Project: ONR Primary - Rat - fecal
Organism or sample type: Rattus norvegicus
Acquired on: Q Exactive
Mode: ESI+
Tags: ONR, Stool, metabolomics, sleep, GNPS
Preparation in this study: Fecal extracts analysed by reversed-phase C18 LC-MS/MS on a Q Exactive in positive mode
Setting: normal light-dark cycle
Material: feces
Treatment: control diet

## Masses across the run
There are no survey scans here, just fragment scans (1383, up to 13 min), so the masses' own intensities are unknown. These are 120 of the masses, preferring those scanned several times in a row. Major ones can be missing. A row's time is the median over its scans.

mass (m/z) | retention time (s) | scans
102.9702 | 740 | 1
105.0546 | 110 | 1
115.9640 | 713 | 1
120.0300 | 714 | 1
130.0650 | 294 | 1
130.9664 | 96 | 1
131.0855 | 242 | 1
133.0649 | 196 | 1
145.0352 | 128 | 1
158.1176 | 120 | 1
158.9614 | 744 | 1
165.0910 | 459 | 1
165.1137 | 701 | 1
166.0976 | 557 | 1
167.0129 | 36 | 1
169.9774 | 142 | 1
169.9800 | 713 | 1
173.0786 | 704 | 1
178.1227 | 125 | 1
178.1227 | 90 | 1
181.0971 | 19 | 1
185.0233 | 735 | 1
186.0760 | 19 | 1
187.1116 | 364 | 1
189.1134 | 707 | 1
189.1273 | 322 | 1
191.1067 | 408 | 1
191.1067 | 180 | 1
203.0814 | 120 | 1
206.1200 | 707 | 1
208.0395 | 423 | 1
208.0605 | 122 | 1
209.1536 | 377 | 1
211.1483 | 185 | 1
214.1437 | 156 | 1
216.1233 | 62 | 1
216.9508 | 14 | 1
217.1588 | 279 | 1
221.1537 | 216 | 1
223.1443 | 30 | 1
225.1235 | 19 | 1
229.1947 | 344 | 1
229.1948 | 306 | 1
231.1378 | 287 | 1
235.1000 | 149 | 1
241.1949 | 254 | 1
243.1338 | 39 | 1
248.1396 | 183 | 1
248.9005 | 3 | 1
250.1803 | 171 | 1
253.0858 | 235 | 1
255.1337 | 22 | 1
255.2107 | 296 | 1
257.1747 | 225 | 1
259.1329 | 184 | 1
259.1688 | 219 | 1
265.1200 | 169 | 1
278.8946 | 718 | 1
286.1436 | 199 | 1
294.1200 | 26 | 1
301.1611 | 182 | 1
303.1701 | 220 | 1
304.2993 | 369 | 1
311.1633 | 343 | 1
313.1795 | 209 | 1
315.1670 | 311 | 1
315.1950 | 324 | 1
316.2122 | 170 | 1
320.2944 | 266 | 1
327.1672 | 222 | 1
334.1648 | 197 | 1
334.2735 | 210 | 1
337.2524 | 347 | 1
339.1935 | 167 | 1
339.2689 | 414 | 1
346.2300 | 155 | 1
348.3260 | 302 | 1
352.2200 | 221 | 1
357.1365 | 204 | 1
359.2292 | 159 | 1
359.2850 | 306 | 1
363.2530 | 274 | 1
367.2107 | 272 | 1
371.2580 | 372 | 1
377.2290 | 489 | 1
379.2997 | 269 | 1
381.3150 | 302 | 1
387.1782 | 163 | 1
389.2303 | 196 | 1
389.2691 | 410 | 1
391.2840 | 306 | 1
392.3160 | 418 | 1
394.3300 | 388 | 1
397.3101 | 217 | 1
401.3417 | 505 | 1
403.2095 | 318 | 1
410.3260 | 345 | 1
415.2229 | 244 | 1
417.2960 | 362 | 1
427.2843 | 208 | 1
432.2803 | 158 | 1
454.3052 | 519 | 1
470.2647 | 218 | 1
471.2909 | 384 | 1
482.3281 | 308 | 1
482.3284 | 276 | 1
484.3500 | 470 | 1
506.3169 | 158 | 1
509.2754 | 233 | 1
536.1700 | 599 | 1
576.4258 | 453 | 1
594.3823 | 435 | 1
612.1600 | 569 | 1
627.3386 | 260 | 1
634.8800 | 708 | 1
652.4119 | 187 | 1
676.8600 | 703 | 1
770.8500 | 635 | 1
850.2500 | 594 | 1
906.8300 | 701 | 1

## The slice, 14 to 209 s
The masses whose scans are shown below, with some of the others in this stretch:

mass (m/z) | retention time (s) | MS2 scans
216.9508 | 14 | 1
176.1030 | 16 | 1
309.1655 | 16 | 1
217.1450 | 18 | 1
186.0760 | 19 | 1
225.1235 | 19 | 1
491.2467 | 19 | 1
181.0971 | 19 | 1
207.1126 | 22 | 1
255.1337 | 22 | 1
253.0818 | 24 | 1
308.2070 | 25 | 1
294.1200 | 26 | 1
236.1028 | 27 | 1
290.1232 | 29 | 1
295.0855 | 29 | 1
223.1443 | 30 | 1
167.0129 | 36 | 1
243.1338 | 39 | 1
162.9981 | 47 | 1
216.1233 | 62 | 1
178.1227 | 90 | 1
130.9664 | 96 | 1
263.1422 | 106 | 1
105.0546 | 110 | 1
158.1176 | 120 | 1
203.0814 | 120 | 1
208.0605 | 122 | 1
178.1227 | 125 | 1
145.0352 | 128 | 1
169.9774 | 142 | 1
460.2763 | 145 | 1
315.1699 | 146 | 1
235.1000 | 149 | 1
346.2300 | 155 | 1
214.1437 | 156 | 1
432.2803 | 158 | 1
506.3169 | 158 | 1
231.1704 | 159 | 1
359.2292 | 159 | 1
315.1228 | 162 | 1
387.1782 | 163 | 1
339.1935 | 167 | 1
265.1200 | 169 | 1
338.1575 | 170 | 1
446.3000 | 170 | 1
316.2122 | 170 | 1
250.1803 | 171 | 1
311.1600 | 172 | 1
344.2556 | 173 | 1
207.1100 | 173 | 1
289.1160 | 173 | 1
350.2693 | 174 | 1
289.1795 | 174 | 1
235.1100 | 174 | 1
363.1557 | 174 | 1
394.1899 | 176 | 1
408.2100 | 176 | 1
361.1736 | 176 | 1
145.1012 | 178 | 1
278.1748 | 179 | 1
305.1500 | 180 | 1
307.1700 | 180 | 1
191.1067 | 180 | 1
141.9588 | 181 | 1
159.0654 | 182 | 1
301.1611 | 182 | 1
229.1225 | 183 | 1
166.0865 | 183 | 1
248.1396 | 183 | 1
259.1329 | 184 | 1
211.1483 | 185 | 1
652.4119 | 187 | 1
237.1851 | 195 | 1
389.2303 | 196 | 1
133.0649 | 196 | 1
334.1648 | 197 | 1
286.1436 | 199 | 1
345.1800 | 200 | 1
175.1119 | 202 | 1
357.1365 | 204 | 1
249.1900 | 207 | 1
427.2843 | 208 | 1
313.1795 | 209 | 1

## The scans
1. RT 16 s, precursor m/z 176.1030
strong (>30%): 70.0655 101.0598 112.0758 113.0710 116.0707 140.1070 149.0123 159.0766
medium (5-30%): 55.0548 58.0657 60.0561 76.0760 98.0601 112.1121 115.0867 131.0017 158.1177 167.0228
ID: Likely formula C6H13N3O3 ([M+H]+, ion C6H14N3O3+). Estimated probability 0.96.
Fragment ions: m/z 159.0766 C6H11N2O3+ (NH3 lost); m/z 116.0707 C5H10NO2+ (CH4N2O lost); m/z 115.0867 C5H11N2O+ (CH3NO2 lost); m/z 113.0710 C5H9N2O+ (CH5NO2 lost); m/z 101.0598 C5H9O2+ (CH5N3O lost); m/z 98.0601 C5H8NO+ (CH6N2O2 lost); m/z 76.0760 C3H10NO+ (C3H4N2O2 lost); m/z 70.0655 C4H8N+ (C2H6N2O3 lost); m/z 58.0657 C3H8N+ (C3H6N2O3 lost); m/z 55.0548 C4H7+ (C2H7N3O3 lost)
Ranked candidates for C6H13N3O3 [M+H]+: Citrulline, NC(=O)NCCCC(N)C(=O)O 30%; 5-Guanidino-2-hydroxypentanoic acid, N=C(N)NCCCC(O)C(=O)O 11%; none of these 59%

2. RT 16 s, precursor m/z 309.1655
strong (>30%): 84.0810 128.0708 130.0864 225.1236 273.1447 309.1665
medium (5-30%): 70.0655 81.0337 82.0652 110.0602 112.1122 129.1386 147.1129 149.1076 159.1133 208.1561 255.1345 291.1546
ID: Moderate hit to fructosyl-lysine, NC(CCCCNCC(=O)C(O)C(O)C(O)CO)C(=O)O; C12H24N2O7 as [M+H]+. The formula is firmer than the structure. Belongs to Organic acids and derivatives / Carboxylic acids and derivatives.
Fragment ions: m/z 309.1665 precursor; m/z 291.1546 C12H23N2O6+ (H2O lost); m/z 273.1447 C12H21N2O5+ (2 H2O lost); m/z 255.1345 C12H19N2O4+ (3 H2O lost); m/z 225.1236 C11H17N2O3+; m/z 159.1133 C7H15N2O2+ (C5H10O5 lost); m/z 147.1129 C6H15N2O2+ (C6H10O5 lost); m/z 130.0864 C6H12NO2+ (C6H13NO5 lost); m/z 128.0708 C6H10NO2+ (C6H15NO5 lost); m/z 110.0602 C6H8NO+; m/z 84.0810 C5H10N+; m/z 82.0652 C5H8N+; m/z 81.0337 C5H5O+

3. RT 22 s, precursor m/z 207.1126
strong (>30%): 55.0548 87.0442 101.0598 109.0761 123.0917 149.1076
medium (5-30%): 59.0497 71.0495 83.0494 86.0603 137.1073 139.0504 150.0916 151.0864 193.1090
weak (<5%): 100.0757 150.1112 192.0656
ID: Ion formula C11H15N2O2+; adduct and structure open. Another ion of the same compound would help confirm this. Estimated probability 0.95.
Fragment ions: m/z 151.0864 C8H11N2O+ (C3H4O lost); m/z 150.0916 C9H12NO+ (C2H3NO lost); m/z 149.1076 C9H13N2+ (C2H2O2 lost); m/z 139.0504 C6H7N2O2+ (C5H8 lost); m/z 137.1073 C8H13N2+ (C3H2O2 lost); m/z 123.0917 C7H11N2+ (C4H4O2 lost); m/z 109.0761 C6H9N2+ (C5H6O2 lost); m/z 101.0598 C5H9O2+ (C6H6N2 lost); m/z 100.0757 C5H10NO+ (C6H5NO lost); m/z 87.0442 C4H7O2+ (C7H8N2 lost); m/z 86.0603 C4H8NO+ (C7H7NO lost); m/z 83.0494 C5H7O+ (C6H8N2O lost); m/z 71.0495 C4H7O+ (C7H8N2O lost); m/z 59.0497 C3H7O+ (C8H8N2O lost); m/z 55.0548 C4H7+ (C7H8N2O2 lost)

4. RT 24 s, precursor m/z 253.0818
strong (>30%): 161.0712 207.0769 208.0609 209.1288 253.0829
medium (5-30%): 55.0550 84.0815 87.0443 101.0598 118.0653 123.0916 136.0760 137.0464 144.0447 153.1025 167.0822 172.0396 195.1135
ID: Likely formula C11H12N2O5 ([M+H]+, ion C11H13N2O5+). Estimated probability 0.87.
Fragment ions: m/z 253.0829 precursor; m/z 208.0609 C10H10NO4+ (CH3NO lost); m/z 207.0769 C10H11N2O3+ (CH2O2 lost); m/z 172.0396 C10H6NO2+; m/z 167.0822 C8H11N2O2+ (C3H2O3 lost); m/z 161.0712 C9H9N2O+ (C2H4O4 lost); m/z 153.1025 C8H13N2O+ (C3O4 lost); m/z 144.0447 C9H6NO+ (C2H7NO4 lost); m/z 137.0464 C7H7NO2+•; m/z 136.0760 C8H10NO+ (C3H3NO4 lost); m/z 123.0916 C7H11N2+ (C4H2O5 lost); m/z 118.0653 C8H8N+ (C3H5NO5 lost); m/z 101.0598 C5H9O2+ (C6H4N2O3 lost); m/z 87.0443 C4H7O2+ (C7H6N2O3 lost); m/z 84.0815 C5H10N+ (C6H3NO5 lost); m/z 55.0550 C4H7+ (C7H6N2O5 lost)

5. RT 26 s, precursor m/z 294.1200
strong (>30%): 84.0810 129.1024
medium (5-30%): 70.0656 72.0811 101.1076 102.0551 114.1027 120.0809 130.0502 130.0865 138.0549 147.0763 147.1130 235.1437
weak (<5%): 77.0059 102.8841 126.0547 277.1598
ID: Formula C12H15N5O4 ([M+H]+), rings plus double bonds: 8. No structure assigned.
Fragment ions: m/z 147.0763 C5H11N2O3+ (C7H5N3O lost); m/z 138.0549 C7H8NO2+ (C5H8N4O2 lost); m/z 130.0865 C6H12NO2+ (C6H4N4O2 lost); m/z 130.0502 C5H8NO3+ (C7H8N4O lost); m/z 129.1024 C6H13N2O+ (C6H3N3O3 lost); m/z 126.0547 C6H8NO2+ (C6H8N4O2 lost); m/z 120.0809 C8H10N+ (C4H6N4O4 lost); m/z 114.1027 C5H12N3+ (C7H4N2O4 lost); m/z 102.0551 C4H8NO2+ (C8H8N4O2 lost); m/z 84.0810 C5H10N+; m/z 72.0811 C4H10N+; m/z 70.0656 C4H8N+

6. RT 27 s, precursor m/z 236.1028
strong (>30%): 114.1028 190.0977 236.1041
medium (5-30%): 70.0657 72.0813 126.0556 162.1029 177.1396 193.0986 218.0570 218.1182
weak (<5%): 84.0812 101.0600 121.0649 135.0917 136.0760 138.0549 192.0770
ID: Likely formula C11H13N3O3 ([M+H]+, ion C11H14N3O3+). Estimated probability 0.77.
Fragment ions: m/z 236.1041 precursor; m/z 192.0770 C9H10N3O2+ (C2H4O lost); m/z 190.0977 C10H12N3O+ (CH2O2 lost); m/z 162.1029 C9H12N3+ (C2H2O3 lost); m/z 138.0549 C7H8NO2+ (C4H6N2O lost); m/z 136.0760 C8H10NO+ (C3H4N2O2 lost); m/z 135.0917 C8H11N2+ (C3H3NO3 lost); m/z 126.0556 C6H8NO2+ (C5H6N2O lost); m/z 121.0649 C8H9O+ (C3H5N3O2 lost); m/z 101.0600 C5H9O2+ (C6H5N3O lost); m/z 84.0812 C5H10N+ (C6H4N2O3 lost); m/z 72.0813 C4H10N+ (C7H4N2O3 lost); m/z 70.0657 C4H8N+ (C7H6N2O3 lost)

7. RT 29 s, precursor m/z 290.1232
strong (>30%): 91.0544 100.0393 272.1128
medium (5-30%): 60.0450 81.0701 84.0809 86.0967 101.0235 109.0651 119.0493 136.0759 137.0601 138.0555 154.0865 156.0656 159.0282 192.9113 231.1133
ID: Likely formula C12H19NO7 ([M+H]+, ion C12H20NO7+). Estimated probability 0.96.
Fragment ions: m/z 272.1128 C12H18NO6+ (H2O lost); m/z 159.0282 C6H7O5+ (C6H13NO2 lost); m/z 156.0656 C7H10NO3+ (C5H10O4 lost); m/z 154.0865 C8H12NO2+ (C4H8O5 lost); m/z 138.0555 C7H8NO2+ (C5H12O5 lost); m/z 137.0601 C8H9O2+ (C4H11NO5 lost); m/z 136.0759 C8H10NO+ (C4H10O6 lost); m/z 119.0493 C8H7O+; m/z 109.0651 C7H9O+ (C5H11NO6 lost); m/z 101.0235 C4H5O3+ (C8H15NO4 lost); m/z 100.0393 C4H6NO2+ (C8H14O5 lost); m/z 91.0544 C7H7+ (C5H13NO7 lost); m/z 86.0967 C5H12N+; m/z 84.0809 C5H10N+; m/z 81.0701 C6H9+; m/z 60.0450 C2H6NO+

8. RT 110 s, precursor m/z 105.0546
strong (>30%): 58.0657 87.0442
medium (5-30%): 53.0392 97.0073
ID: Likely formula C4H8O3 ([M+H]+, ion C4H9O3+). Estimated probability 0.96.
Fragment ions: m/z 87.0442 C4H7O2+ (H2O lost)

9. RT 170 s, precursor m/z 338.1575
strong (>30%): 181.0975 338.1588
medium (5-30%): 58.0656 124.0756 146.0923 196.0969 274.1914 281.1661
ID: Tentative composition C15H25NNaO6+. Another ion of the same compound would help confirm this.

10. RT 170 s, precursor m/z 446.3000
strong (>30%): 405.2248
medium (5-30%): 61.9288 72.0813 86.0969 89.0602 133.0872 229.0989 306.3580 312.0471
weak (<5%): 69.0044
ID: Small ions: 89.0602 C4H9O2+, 86.0969 C5H12N+, 72.0813 C4H10N+.

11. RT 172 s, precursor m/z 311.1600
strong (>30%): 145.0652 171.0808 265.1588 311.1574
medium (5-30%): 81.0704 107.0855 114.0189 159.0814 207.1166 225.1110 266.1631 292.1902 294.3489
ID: Small ions: 114.0189 C4H4NO3+, 107.0855 C8H11+, 81.0704 C6H9+.

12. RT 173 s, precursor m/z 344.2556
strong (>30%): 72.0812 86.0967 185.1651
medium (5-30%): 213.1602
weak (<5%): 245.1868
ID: Likely formula C17H33N3O4 ([M+H]+, ion C17H34N3O4+). Estimated probability 0.99. Likely class: Polypeptides.
Fragment ions: m/z 213.1602 C11H21N2O2+ (C6H13NO2 lost); m/z 185.1651 C10H21N2O+ (C7H13NO3 lost); m/z 86.0967 C5H12N+; m/z 72.0812 C4H10N+
Ranked candidates for C17H33N3O4 [M+H]+: Val-Ile-Ile, CCC(C)C(NC(=O)C(NC(=O)C(N)C(C)C)C(C)CC)C(=O)O 6%; Val-Ile-Leu, CCC(C)C(NC(=O)C(N)C(C)C)C(=O)NC(CC(C)C)C(=O)O 4%; Val-Leu-Ile, CCC(C)C(NC(=O)C(CC(C)C)NC(=O)C(N)C(C)C)C(=O)O 3%; none of these 87%

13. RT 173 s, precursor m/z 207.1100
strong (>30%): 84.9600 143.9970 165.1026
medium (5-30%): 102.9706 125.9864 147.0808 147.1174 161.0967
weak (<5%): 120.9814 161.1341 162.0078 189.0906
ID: Small ions: 165.1026 C9H13N2O+, 147.1174 C11H15+.

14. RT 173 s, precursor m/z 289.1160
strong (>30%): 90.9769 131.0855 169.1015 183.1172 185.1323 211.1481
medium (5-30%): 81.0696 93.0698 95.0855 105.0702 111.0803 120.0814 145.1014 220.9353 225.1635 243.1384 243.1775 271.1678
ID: Ion formula C13H18N2NaO4+; adduct and structure open. Another ion of the same compound would help confirm this.

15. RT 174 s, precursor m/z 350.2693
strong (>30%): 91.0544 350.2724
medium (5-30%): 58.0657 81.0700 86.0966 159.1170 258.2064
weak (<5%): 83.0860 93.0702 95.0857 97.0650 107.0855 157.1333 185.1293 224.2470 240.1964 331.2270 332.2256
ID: Candidate ion formulas, none certain: C21H36NO3+ 0.73. The first would be C21H35NO3 as [M+H]+. If C21H36NO3+: peaks explained: 258.2064 C14H28NO3+, 240.1964 C14H26NO2+, 159.1170 C12H15+, 107.0855 C8H11+, 97.0650 C6H9O+, 95.0857 C7H11+, 93.0702 C7H9+, 91.0544 C7H7+, 86.0966 C5H12N+, 83.0860 C6H11+, 81.0700 C6H9+, 58.0657 C3H8N+.

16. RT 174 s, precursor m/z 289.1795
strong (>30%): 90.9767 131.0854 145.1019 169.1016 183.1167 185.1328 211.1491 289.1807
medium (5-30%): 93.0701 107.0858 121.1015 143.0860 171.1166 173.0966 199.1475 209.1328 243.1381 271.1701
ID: Tentative composition C18H25O3+. Estimated probability 0.67.
Fragment ions: m/z 289.1807 precursor; m/z 271.1701 C18H23O2+ (H2O lost); m/z 243.1381 C16H19O2+ (C2H6O lost); m/z 211.1491 C16H19+ (C2H6O3 lost); m/z 209.1328 C16H17+; m/z 199.1475 C15H19+ (C3H6O3 lost); m/z 185.1328 C14H17+ (C4H8O3 lost); m/z 183.1167 C14H15+ (C4H10O3 lost); m/z 173.0966 C12H13O+ (C6H12O2 lost); m/z 171.1166 C13H15+ (C5H10O3 lost); m/z 169.1016 C13H13+ (C5H12O3 lost); m/z 145.1019 C11H13+ (C7H12O3 lost); m/z 143.0860 C11H11+ (C7H14O3 lost); m/z 131.0854 C10H11+ (C8H14O3 lost); m/z 121.1015 C9H13+ (C9H12O3 lost); m/z 107.0858 C8H11+ (C10H14O3 lost); m/z 93.0701 C7H9+ (C11H16O3 lost)
Ranked candidates: Cc1ccc2c(c1CCC1CC(O)CC(=O)O1)CCCC2 as [M+H]+ 11%; Compactin diol lactone, CC1C=CC2=CCCC(O)C2C1CCC1CC(O)CC(=O)O1 as [M+H-H2O]+ 5%; COC(=O)C1c2ccccc2C2(C)CCCC(C)(CO)C12 as [M+H]+ 4%; none of these 80%

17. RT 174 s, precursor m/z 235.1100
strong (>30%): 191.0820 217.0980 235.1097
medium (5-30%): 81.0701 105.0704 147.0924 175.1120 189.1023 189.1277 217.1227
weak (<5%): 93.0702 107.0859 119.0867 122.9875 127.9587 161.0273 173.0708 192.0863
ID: Small ions: 147.0924 C9H11N2+, 105.0704 C8H9+, 81.0701 C6H9+.

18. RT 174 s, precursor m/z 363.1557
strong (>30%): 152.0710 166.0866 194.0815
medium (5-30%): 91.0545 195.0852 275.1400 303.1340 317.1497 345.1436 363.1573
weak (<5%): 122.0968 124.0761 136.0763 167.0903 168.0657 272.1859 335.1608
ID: Tentative composition C18H23N2O6+. Estimated probability 0.50.
Fragment ions: m/z 363.1573 precursor; m/z 317.1497 C17H21N2O4+ (CH2O2 lost); m/z 303.1340 C16H19N2O4+ (C2H4O2 lost); m/z 275.1400 C15H19N2O3+ (C3H4O3 lost); m/z 194.0815 C10H12NO3+ (C8H11NO3 lost); m/z 166.0866 C9H12NO2+ (C9H11NO4 lost); m/z 152.0710 C8H10NO2+; m/z 136.0763 C8H10NO+; m/z 91.0545 C7H7+

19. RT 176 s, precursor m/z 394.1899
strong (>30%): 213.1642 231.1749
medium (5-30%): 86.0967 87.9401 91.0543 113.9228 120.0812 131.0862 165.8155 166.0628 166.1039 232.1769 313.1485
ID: Candidate ion formulas, none certain: C17H32NO7S+ 0.15. Small ions: 131.0862 C10H11+, 120.0812 C8H10N+, 91.0543 C7H7+, 86.0967 C5H12N+.

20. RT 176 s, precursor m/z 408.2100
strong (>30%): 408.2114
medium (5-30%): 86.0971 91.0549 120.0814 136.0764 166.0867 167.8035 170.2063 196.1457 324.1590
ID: Small ions: 166.0867 C9H12NO2+, 136.0764 C8H10NO+, 120.0814 C8H10N+, 91.0549 C7H7+, 86.0971 C5H12N+.

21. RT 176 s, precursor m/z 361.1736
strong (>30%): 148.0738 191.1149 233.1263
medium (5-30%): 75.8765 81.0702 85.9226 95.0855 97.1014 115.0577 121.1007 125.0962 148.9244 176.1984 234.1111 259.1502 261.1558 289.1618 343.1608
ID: Small ions: 125.0962 C8H13O+, 121.1007 C9H13+, 97.1014 C7H13+, 95.0855 C7H11+, 81.0702 C6H9+.

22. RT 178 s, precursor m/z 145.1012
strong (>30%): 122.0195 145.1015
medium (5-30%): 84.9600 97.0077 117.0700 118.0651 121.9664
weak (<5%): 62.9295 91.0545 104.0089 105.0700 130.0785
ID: Tentative composition C11H13+. May be an in-source fragment. Much of the strong signal is not assigned to this ion.

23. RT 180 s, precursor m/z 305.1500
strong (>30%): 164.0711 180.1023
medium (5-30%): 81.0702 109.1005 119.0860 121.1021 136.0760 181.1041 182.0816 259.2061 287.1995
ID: Tentative composition C16H21N2O4+. This scan alone may not settle the call. Estimated probability 0.71.
Fragment ions: m/z 182.0816 C9H12NO3+ (C7H9NO lost); m/z 180.1023 C10H14NO2+ (C6H7NO2 lost); m/z 164.0711 C9H10NO2+ (C7H11NO2 lost); m/z 136.0760 C8H10NO+ (C8H11NO3 lost); m/z 121.1021 C9H13+ (C7H8N2O4 lost); m/z 119.0860 C9H11+ (C7H10N2O4 lost); m/z 109.1005 C8H13+ (C8H8N2O4 lost); m/z 81.0702 C6H9+

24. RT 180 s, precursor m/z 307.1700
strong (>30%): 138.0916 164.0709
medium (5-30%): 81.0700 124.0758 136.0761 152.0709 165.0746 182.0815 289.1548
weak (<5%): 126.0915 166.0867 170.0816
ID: Small ions: 81.0700 C6H9+.

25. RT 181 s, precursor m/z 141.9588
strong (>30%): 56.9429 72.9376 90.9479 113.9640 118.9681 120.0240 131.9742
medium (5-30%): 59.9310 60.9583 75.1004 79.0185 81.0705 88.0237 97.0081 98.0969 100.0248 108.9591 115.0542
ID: Likely inorganic or metal-containing ion. Estimated probability 0.80.

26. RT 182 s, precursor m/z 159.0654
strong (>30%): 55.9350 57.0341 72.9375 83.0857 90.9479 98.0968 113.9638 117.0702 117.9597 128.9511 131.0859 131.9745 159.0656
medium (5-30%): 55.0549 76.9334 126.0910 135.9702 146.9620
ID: Tentative composition C7H11O4+. This scan alone may not settle the call. Much of the strong signal is not assigned to this ion.

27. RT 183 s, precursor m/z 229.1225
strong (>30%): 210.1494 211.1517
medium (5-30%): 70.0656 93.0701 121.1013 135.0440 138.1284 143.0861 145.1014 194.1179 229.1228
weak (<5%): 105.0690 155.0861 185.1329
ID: Small ions: 145.1014 C11H13+, 143.0861 C11H11+, 138.1284 C9H16N+, 121.1013 C9H13+, 93.0701 C7H9+, 70.0656 C4H8N+.

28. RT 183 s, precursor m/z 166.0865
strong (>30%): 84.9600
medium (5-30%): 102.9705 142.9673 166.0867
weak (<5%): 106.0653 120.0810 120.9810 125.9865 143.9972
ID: Ion formula C9H12NO2+; adduct and structure open. Much of the strong signal is not assigned to this ion.

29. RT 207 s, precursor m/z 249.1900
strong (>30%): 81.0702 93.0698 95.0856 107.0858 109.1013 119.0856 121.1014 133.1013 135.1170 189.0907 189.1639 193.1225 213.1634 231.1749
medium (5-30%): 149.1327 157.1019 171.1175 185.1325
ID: Unknown.

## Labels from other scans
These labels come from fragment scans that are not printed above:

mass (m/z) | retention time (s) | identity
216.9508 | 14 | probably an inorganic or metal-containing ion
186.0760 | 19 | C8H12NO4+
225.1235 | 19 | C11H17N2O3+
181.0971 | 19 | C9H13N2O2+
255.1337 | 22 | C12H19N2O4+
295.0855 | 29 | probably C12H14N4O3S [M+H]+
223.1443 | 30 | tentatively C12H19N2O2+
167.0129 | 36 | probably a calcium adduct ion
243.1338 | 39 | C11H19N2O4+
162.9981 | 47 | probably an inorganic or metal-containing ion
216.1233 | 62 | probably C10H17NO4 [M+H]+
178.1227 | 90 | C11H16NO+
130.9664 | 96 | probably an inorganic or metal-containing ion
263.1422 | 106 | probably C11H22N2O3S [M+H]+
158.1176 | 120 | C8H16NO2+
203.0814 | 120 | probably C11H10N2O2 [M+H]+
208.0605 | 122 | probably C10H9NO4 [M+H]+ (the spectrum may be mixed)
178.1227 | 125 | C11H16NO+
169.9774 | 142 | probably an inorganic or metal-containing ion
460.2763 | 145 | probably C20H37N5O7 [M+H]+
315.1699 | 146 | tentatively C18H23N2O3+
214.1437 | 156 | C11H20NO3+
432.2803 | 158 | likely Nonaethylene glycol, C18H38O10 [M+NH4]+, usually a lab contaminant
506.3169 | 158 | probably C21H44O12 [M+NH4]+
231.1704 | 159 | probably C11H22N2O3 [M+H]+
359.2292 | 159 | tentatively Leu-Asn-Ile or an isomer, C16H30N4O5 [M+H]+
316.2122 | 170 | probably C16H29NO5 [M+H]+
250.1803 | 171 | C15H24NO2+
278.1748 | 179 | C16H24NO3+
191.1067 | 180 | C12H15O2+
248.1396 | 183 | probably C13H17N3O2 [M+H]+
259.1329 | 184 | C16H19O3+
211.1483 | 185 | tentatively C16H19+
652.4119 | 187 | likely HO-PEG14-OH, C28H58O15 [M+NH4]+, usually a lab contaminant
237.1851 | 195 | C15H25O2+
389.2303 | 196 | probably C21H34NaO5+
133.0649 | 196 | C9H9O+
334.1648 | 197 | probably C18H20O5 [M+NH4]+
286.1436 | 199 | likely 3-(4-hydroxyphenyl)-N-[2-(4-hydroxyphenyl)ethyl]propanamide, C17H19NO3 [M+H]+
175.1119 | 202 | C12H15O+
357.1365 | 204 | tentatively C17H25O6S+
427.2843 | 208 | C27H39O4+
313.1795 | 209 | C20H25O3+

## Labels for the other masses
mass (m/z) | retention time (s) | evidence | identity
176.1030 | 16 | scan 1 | probably C6H13N3O3 [M+H]+
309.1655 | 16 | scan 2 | tentatively fructosyl-lysine or an isomer, C12H24N2O7 [M+H]+
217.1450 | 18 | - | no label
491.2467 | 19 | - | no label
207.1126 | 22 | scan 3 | probably C11H15N2O2+
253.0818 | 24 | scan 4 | probably C11H12N2O5 [M+H]+
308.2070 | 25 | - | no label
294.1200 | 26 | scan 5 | probably C12H15N5O4 [M+H]+
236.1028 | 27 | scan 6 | probably C11H13N3O3 [M+H]+
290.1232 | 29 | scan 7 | probably C12H19NO7 [M+H]+
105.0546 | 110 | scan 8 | probably C4H8O3 [M+H]+
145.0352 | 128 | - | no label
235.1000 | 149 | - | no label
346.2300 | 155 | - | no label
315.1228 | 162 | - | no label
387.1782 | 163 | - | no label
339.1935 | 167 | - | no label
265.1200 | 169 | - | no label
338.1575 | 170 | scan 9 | tentatively C15H25NNaO6+
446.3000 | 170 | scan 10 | no label
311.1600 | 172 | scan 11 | no label
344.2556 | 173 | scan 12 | probably C17H33N3O4 [M+H]+
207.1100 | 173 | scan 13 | no label
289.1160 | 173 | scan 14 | probably C13H18N2NaO4+
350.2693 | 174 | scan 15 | no label
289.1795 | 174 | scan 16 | tentatively C18H25O3+
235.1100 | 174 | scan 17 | no label
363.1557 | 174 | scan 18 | tentatively C18H23N2O6+
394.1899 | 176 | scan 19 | no label
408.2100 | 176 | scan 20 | no label
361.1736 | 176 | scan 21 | no label
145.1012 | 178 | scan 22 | tentatively C11H13+ (the spectrum may be mixed)
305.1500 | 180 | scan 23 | tentatively C16H21N2O4+
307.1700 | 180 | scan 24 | no label
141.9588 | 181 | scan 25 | probably an inorganic or metal-containing ion
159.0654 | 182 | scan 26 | tentatively C7H11O4+ (the spectrum may be mixed)
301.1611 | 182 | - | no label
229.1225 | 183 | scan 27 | no label
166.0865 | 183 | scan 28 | probably C9H12NO2+ (the spectrum may be mixed)
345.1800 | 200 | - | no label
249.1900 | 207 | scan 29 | no label